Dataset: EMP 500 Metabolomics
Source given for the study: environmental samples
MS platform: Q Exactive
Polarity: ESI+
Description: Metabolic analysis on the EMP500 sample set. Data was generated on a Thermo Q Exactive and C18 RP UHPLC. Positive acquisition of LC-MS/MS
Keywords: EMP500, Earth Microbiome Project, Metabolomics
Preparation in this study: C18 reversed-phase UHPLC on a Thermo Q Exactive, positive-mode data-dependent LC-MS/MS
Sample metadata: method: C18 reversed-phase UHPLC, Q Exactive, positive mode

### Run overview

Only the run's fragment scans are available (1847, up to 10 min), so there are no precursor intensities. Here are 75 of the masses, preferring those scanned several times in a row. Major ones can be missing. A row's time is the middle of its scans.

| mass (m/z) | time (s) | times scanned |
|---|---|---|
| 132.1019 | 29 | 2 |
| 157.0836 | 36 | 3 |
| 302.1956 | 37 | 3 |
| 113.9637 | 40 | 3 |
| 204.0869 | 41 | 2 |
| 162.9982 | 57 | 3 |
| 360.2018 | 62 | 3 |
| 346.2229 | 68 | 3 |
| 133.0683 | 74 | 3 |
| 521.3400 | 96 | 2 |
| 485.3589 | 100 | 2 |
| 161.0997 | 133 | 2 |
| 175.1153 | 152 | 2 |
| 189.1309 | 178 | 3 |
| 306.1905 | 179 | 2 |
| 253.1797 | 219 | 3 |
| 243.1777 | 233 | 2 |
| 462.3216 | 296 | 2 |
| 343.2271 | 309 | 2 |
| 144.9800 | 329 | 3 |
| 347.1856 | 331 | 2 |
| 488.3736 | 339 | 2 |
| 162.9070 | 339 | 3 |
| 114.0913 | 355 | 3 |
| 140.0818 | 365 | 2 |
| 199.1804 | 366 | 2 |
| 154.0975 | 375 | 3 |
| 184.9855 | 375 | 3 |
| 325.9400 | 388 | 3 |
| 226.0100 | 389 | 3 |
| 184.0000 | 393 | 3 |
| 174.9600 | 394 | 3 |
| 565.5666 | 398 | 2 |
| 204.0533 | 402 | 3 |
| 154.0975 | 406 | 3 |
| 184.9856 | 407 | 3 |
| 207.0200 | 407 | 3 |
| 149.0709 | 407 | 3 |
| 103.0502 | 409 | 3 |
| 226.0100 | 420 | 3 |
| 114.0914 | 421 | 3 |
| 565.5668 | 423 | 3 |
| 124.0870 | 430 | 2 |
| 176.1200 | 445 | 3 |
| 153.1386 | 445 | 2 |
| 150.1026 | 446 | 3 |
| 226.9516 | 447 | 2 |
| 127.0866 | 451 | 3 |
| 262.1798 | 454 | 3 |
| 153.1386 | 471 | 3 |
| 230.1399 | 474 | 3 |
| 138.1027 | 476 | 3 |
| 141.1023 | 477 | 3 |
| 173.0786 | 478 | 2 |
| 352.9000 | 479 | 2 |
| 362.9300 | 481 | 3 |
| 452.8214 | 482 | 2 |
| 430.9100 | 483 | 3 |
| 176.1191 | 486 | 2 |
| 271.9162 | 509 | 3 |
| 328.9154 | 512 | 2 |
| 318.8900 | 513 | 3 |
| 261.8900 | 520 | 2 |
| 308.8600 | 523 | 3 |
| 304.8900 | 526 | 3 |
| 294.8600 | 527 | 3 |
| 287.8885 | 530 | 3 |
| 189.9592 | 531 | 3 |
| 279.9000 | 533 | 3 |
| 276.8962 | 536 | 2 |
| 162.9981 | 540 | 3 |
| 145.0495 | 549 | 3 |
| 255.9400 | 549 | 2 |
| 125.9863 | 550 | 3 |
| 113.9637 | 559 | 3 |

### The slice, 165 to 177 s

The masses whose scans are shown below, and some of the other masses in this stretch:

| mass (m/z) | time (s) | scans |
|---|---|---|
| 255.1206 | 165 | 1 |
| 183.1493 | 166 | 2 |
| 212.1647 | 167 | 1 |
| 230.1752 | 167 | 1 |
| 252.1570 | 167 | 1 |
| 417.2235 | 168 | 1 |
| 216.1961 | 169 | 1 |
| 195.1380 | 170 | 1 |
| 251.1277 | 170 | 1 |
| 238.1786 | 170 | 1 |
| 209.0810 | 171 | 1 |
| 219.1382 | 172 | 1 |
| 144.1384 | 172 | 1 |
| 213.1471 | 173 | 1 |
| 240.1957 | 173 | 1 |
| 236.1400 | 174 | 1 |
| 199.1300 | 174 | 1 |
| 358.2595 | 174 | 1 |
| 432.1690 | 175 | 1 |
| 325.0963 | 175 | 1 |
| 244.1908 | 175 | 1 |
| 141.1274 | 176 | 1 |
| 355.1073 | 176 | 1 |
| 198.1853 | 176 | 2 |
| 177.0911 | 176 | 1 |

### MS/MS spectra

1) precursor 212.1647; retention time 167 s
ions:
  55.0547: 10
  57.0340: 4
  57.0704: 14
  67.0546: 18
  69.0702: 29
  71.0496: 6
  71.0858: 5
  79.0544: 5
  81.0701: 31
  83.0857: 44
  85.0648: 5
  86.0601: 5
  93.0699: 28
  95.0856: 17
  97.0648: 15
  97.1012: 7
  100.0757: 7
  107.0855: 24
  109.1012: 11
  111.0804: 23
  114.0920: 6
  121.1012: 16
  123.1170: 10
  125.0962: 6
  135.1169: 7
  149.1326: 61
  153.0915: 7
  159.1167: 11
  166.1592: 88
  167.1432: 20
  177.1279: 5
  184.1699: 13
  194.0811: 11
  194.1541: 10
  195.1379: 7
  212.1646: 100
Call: Level 3: related to the [M+H-H2O]+ ion of Dodecanedioic acid, O=C(O)CCCCCCCCCCC(=O)O, with +HN -O (-0.9840 Da). Ion formula C12H22NO2+. Treat the relationship as a lead only.
Peak formulas, by exact mass: m/z 212.1646 C12H22NO2+ precursor; m/z 167.1432 C11H19O+ (loss of CH3NO); m/z 166.1592 C11H20N+ (loss of CH2O2); m/z 159.1167 C12H15+ (loss of 2 H2O + NH3); m/z 149.1326 C11H17+ (loss of CH5NO2); m/z 135.1169 C10H15+ (loss of C2H7NO2); m/z 125.0962 C8H13O+ (loss of C4H9NO); m/z 123.1170 C9H15+ (loss of C3H7NO2); m/z 121.1012 C9H13+ (loss of C3H9NO2); m/z 114.0920 C6H12NO+ (loss of C6H10O); m/z 111.0804 C7H11O+; m/z 109.1012 C8H13+; m/z 107.0855 C8H11+; m/z 97.1012 C7H13+; m/z 97.0648 C6H9O+; m/z 95.0856 C7H11+; m/z 93.0699 C7H9+; m/z 85.0648 C5H9O+; m/z 83.0857 C6H11+; m/z 81.0701 C6H9+; m/z 79.0544 C6H7+; m/z 71.0858 C5H11+; m/z 71.0496 C4H7O+; m/z 69.0702 C5H9+; m/z 67.0546 C5H7+; m/z 57.0704 C4H9+; m/z 57.0340 C3H5O+; m/z 55.0547 C4H7+

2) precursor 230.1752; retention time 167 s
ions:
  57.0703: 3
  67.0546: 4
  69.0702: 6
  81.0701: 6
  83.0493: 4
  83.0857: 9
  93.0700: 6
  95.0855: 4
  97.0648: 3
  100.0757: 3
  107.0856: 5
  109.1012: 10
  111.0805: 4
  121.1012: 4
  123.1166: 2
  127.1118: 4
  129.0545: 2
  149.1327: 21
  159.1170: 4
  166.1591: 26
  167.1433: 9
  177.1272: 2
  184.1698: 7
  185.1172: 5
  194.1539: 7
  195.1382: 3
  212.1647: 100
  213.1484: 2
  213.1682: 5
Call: Ion C12H24NO3+, likely [M+H]+ of C12H23NO3; structure open. Confidence 0.97.
Chance of each structure for C12H23NO3 [M+H]+: 12-amino-12-oxododecanoic acid, NC(=O)CCCCCCCCCCC(=O)O (in silico), p=0.21; not listed, p=0.79
Peak formulas, by exact mass: m/z 212.1647 C12H22NO2+ (loss of H2O); m/z 194.1539 C12H20NO+ (loss of 2 H2O); m/z 185.1172 C10H17O3+ (loss of C2H7N); m/z 184.1698 C11H22NO+ (loss of CH2O2); m/z 167.1433 C11H19O+ (loss of CH5NO2); m/z 166.1591 C11H20N+ (loss of CH2O2 + H2O); m/z 159.1170 C12H15+; m/z 149.1327 C11H17+; m/z 121.1012 C9H13+; m/z 111.0805 C7H11O+; m/z 109.1012 C8H13+; m/z 107.0856 C8H11+; m/z 93.0700 C7H9+; m/z 83.0857 C6H11+; m/z 83.0493 C5H7O+; m/z 81.0701 C6H9+; m/z 69.0702 C5H9+; m/z 67.0546 C5H7+

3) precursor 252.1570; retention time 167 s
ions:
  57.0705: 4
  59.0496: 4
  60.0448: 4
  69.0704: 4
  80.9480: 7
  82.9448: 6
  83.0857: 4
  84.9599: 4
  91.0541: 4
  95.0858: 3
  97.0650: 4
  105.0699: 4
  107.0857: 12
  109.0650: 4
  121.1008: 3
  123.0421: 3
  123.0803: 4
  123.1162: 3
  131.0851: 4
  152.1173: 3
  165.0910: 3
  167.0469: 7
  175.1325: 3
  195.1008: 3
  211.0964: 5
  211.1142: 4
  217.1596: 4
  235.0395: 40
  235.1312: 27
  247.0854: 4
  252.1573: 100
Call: Comes out with scan 2, and the two masses fit one molecule, C12H23NO3, as [M+H]+ there and [M+Na]+ here. That would make the ion C12H23NNaO3+.

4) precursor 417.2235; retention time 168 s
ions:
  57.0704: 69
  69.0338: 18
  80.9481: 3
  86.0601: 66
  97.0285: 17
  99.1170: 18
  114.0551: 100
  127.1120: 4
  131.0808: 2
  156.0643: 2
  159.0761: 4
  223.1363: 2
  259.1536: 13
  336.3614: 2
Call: Formula candidates: C19H33N2O8+, score 0.54. If C19H33N2O8+: peaks explained: 259.1536 C13H23O5+, 114.0551 C5H8NO2+, 99.1170 C7H15+, 97.0285 C5H5O2+, 86.0601 C4H8NO+, 69.0338 C4H5O+, 57.0704 C4H9+.

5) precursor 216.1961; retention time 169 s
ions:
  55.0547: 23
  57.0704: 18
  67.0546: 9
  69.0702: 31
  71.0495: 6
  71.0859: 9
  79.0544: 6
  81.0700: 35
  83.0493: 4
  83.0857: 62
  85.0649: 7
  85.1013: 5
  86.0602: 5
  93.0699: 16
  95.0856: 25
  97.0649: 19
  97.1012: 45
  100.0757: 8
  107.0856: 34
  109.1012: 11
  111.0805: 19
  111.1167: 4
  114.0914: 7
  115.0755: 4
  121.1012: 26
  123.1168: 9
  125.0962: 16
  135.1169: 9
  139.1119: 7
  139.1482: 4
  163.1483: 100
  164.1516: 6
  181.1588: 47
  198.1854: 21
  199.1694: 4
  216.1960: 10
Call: The ion is C12H26NO2+. Confidence 1.00.
Peak formulas, by exact mass: m/z 216.1960 C12H26NO2+ precursor; m/z 199.1694 C12H23O2+ (loss of NH3); m/z 198.1854 C12H24NO+ (loss of H2O); m/z 181.1588 C12H21O+ (loss of H2O + NH3); m/z 163.1483 C12H19+ (loss of 2 H2O + NH3); m/z 139.1119 C9H15O+; m/z 135.1169 C10H15+; m/z 123.1168 C9H15+; m/z 121.1012 C9H13+; m/z 115.0755 C6H11O2+; m/z 114.0914 C6H12NO+; m/z 111.1167 C8H15+; m/z 111.0805 C7H11O+; m/z 109.1012 C8H13+; m/z 107.0856 C8H11+; m/z 100.0757 C5H10NO+; m/z 97.1012 C7H13+; m/z 97.0649 C6H9O+; m/z 95.0856 C7H11+; m/z 93.0699 C7H9+; m/z 86.0602 C4H8NO+; m/z 85.1013 C6H13+; m/z 85.0649 C5H9O+; m/z 83.0857 C6H11+; m/z 83.0493 C5H7O+; m/z 81.0700 C6H9+; m/z 79.0544 C6H7+; m/z 71.0859 C5H11+; m/z 71.0495 C4H7O+; m/z 69.0702 C5H9+; m/z 67.0546 C5H7+; m/z 57.0704 C4H9+; m/z 55.0547 C4H7+

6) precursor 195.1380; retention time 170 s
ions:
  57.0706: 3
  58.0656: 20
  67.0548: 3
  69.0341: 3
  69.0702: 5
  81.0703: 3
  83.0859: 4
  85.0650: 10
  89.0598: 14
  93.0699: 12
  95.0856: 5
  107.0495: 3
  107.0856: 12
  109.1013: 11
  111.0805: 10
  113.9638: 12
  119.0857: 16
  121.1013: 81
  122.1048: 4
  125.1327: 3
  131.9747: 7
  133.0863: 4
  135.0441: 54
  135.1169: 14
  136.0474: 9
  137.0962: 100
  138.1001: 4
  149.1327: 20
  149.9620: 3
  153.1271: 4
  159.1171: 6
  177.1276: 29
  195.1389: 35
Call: The ion is C12H19O2+. This scan alone may not settle the call. Confidence 0.98.
Peak formulas, by exact mass: m/z 195.1389 C12H19O2+ precursor; m/z 177.1276 C12H17O+ (loss of H2O); m/z 159.1171 C12H15+ (loss of 2 H2O); m/z 153.1271 C10H17O+ (loss of C2H2O); m/z 149.1327 C11H17+ (loss of CH2O2); m/z 137.0962 C9H13O+ (loss of C3H6O); m/z 135.1169 C10H15+ (loss of C2H4O2); m/z 121.1013 C9H13+ (loss of C3H6O2); m/z 119.0857 C9H11+ (loss of C3H8O2); m/z 111.0805 C7H11O+ (loss of C5H8O); m/z 109.1013 C8H13+ (loss of C4H6O2); m/z 107.0856 C8H11+ (loss of C4H8O2); m/z 95.0856 C7H11+; m/z 93.0699 C7H9+; m/z 85.0650 C5H9O+; m/z 69.0702 C5H9+

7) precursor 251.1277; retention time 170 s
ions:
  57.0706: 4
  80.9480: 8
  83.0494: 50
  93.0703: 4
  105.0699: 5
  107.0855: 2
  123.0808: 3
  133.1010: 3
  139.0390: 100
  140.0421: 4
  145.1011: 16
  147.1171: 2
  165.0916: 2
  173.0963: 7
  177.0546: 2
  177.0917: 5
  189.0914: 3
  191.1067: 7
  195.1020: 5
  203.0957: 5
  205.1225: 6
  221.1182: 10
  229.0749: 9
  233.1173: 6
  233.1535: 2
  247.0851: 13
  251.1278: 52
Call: Ion C14H19O4+, likely [M+H]+ of C14H18O4; structure open. Confidence 0.93.
Peak formulas, by exact mass: m/z 251.1278 C14H19O4+ precursor; m/z 233.1173 C14H17O3+ (loss of H2O); m/z 221.1182 C13H17O3+ (loss of CH2O); m/z 205.1225 C13H17O2+ (loss of CH2O2); m/z 195.1020 C11H15O3+ (loss of C3H4O); m/z 191.1067 C12H15O2+ (loss of C2H4O2); m/z 177.0917 C11H13O2+ (loss of C3H6O2); m/z 173.0963 C12H13O+ (loss of C2H6O3); m/z 145.1011 C11H13+; m/z 139.0390 C7H7O3+; m/z 105.0699 C8H9+; m/z 83.0494 C5H7O+; m/z 57.0706 C4H9+

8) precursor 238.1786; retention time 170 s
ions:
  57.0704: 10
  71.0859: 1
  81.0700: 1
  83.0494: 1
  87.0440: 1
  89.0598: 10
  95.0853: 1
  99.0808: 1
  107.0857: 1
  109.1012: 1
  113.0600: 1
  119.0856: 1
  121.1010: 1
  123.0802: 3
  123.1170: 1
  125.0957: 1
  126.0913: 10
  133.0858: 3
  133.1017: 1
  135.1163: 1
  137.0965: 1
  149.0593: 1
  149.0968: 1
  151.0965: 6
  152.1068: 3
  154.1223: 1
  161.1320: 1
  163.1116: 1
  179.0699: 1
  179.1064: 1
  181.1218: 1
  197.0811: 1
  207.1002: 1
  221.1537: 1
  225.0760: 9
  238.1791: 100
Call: The ion is C12H25NNaO2+. This ion alone may not settle the call. Confidence 0.94.
Peak formulas, by exact mass: m/z 238.1791 C12H25NNaO2+ precursor; m/z 161.1320 C12H17+; m/z 154.1223 C9H16NO+; m/z 137.0965 C9H13O+; m/z 135.1163 C10H15+; m/z 133.1017 C10H13+; m/z 126.0913 C7H12NO+; m/z 125.0957 C8H13O+; m/z 123.1170 C9H15+; m/z 123.0802 C8H11O+; m/z 121.1010 C9H13+; m/z 119.0856 C9H11+; m/z 113.0600 C6H9O2+; m/z 109.1012 C8H13+; m/z 107.0857 C8H11+; m/z 99.0808 C6H11O+; m/z 95.0853 C7H11+; m/z 87.0440 C4H7O2+; m/z 83.0494 C5H7O+; m/z 81.0700 C6H9+; m/z 71.0859 C5H11+; m/z 57.0704 C4H9+

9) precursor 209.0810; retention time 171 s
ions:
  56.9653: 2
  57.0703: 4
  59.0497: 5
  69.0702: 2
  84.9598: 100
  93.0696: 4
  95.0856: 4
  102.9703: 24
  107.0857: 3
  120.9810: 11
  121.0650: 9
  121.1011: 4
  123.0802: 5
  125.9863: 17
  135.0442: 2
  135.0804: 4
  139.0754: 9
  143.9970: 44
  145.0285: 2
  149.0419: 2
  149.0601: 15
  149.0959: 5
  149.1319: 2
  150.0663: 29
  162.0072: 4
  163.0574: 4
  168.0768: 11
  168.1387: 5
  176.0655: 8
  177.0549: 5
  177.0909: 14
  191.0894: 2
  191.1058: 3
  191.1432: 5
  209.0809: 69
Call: Ion formula probably C11H13O4+. Much of the strong signal is not assigned to this ion.

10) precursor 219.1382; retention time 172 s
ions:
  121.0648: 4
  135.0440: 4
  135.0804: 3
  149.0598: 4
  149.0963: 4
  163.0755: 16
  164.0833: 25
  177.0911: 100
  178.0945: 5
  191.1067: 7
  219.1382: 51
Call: The ion is C14H19O2+. Confidence 0.99.
Chance of each structure for C14H18O2 [M+H]+: 2,2,7,7-tetramethyl-3,6-dihydrofuro[3,2-g][1]benzofuran, CC1(C)Cc2ccc3c(c2O1)OC(C)(C)C3, p=0.06; 3,8-dimethyl-2,3,4,7,8,9-hexahydropyrano[2,3-g]chromene, CC1COc2cc3c(cc2C1)OCC(C)C3, p=0.05; 2,2-dimethyl-7-(2-methylprop-2-enoxy)-3H-1-benzofuran, C=C(C)COc1cccc2c1OC(C)(C)C2, p=0.04; not listed, p=0.85
Peak formulas, by exact mass: m/z 219.1382 C14H19O2+ precursor; m/z 191.1067 C12H15O2+ (loss of C2H4); m/z 177.0911 C11H13O2+ (loss of C3H6); m/z 164.0833 C10H12O2+•; m/z 163.0755 C10H11O2+ (loss of C4H8); m/z 149.0963 C10H13O+ (loss of C4H6O); m/z 121.0648 C8H9O+ (loss of C6H10O)

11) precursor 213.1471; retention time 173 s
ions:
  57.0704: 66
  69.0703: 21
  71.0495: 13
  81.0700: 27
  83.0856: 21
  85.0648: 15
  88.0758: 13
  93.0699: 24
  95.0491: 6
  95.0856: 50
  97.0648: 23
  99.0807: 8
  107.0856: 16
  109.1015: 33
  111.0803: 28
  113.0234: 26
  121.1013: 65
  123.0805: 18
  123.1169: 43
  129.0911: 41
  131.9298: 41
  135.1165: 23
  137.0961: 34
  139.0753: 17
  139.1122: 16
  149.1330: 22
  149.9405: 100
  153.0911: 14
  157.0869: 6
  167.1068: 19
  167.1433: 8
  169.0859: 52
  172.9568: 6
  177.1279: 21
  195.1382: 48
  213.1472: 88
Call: By mass alone: 149.1330 C11H17+, 139.1122 C9H15O+, 135.1165 C10H15+, 123.1169 C9H15+, 121.1013 C9H13+, 113.0234 C5H5O3+, 109.1015 C8H13+, 107.0856 C8H11+, 99.0807 C6H11O+, 95.0856 C7H11+, 93.0699 C7H9+, 83.0856 C6H11+, 81.0700 C6H9+, 71.0495 C4H7O+, 69.0703 C5H9+, 57.0704 C4H9+.

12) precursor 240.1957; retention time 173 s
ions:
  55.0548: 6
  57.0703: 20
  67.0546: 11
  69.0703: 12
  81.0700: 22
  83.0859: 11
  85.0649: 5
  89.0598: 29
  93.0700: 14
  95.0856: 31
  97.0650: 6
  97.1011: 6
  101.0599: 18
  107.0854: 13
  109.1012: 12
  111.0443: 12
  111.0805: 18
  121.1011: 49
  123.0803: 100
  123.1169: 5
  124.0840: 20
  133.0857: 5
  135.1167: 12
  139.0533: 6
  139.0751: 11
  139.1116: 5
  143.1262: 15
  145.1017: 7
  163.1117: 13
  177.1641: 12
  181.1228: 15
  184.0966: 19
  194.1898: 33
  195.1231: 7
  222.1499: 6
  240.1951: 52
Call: The ion is C14H26NO2+. Confidence 0.98.
Peak formulas, by exact mass: m/z 240.1951 C14H26NO2+ precursor; m/z 194.1898 C13H24N+ (loss of CH2O2); m/z 181.1228 C11H17O2+ (loss of C3H9N); m/z 177.1641 C13H21+ (loss of CH5NO2); m/z 163.1117 C11H15O+; m/z 145.1017 C11H13+; m/z 139.1116 C9H15O+; m/z 139.0751 C8H11O2+; m/z 135.1167 C10H15+; m/z 123.1169 C9H15+; m/z 123.0803 C8H11O+; m/z 121.1011 C9H13+; m/z 111.0805 C7H11O+; m/z 111.0443 C6H7O2+; m/z 109.1012 C8H13+; m/z 107.0854 C8H11+; m/z 101.0599 C5H9O2+; m/z 97.1011 C7H13+; m/z 97.0650 C6H9O+; m/z 95.0856 C7H11+; m/z 93.0700 C7H9+; m/z 85.0649 C5H9O+; m/z 83.0859 C6H11+; m/z 81.0700 C6H9+; m/z 69.0703 C5H9+; m/z 67.0546 C5H7+; m/z 57.0703 C4H9+; m/z 55.0548 C4H7+

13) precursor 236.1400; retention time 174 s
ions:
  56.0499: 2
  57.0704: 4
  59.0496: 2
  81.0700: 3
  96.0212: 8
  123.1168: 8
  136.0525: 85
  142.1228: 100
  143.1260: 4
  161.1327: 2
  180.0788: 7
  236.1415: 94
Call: Ion formula probably C11H23ClNO2+. This scan alone may not settle the call. Confidence 0.54.
Peak formulas, by exact mass: m/z 236.1415 C11H23ClNO2+ precursor; m/z 180.0788 C7H15ClNO2+ (loss of C4H8); m/z 142.1228 C8H16NO+ (loss of C3H7ClO); m/z 136.0525 C5H11ClNO+; m/z 123.1168 C9H15+; m/z 96.0212 C2H7ClNO+

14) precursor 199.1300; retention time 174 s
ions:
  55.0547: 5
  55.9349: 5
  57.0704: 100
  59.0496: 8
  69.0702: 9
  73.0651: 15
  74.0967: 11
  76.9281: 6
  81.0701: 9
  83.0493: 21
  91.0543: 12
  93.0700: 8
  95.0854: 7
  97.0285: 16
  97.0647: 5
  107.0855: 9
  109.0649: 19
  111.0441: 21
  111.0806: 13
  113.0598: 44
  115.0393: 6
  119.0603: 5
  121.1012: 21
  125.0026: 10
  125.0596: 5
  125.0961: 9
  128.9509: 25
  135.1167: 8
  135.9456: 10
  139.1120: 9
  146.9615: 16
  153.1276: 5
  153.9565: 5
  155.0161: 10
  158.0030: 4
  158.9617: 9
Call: By mass alone: 73.0651 C4H9O+, 59.0496 C3H7O+, 57.0704 C4H9+.

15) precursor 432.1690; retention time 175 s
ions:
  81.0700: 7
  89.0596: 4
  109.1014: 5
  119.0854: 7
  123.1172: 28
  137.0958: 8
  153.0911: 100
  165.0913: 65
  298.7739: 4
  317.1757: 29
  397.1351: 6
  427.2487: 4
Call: Formula candidates: C19H32NO6P2+, score 0.10. By mass alone: 123.1172 C9H15+, 119.0854 C9H11+, 81.0700 C6H9+.

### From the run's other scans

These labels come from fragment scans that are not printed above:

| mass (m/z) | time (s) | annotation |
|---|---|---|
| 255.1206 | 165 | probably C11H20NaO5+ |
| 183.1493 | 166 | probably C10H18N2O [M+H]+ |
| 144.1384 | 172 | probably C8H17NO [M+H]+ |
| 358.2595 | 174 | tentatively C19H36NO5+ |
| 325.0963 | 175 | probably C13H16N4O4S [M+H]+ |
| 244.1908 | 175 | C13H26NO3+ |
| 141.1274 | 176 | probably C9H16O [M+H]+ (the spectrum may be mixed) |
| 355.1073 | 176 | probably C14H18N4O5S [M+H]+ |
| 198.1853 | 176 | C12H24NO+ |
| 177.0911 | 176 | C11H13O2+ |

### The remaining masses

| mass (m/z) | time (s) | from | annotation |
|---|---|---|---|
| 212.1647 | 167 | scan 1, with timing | probably [M+H-H2O]+ of the molecule that gives 230.1752 (C12H23NO3) |
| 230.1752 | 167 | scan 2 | probably C12H23NO3 [M+H]+ |
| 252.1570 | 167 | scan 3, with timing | probably [M+Na]+ of the molecule that gives 230.1752 (C12H23NO3) |
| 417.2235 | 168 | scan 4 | unknown |
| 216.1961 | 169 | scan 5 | C12H26NO2+ |
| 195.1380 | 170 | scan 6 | probably C12H19O2+ |
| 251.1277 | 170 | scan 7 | probably C14H18O4 [M+H]+ |
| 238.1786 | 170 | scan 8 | probably C12H25NNaO2+ |
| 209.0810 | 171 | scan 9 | tentatively C11H13O4+ (the spectrum may be mixed) |
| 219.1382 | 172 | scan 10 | C14H19O2+ |
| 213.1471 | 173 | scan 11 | unknown |
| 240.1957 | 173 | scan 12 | C14H26NO2+ |
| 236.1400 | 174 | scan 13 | tentatively C11H23ClNO2+ |
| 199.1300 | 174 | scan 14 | unknown |
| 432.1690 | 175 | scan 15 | unknown |

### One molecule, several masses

- At 167 s, 3 masses probably come from one molecule, C12H23NO3: 230.1752 [M+H]+, 252.1570 [M+Na]+ and 212.1647 [M+H-H2O]+.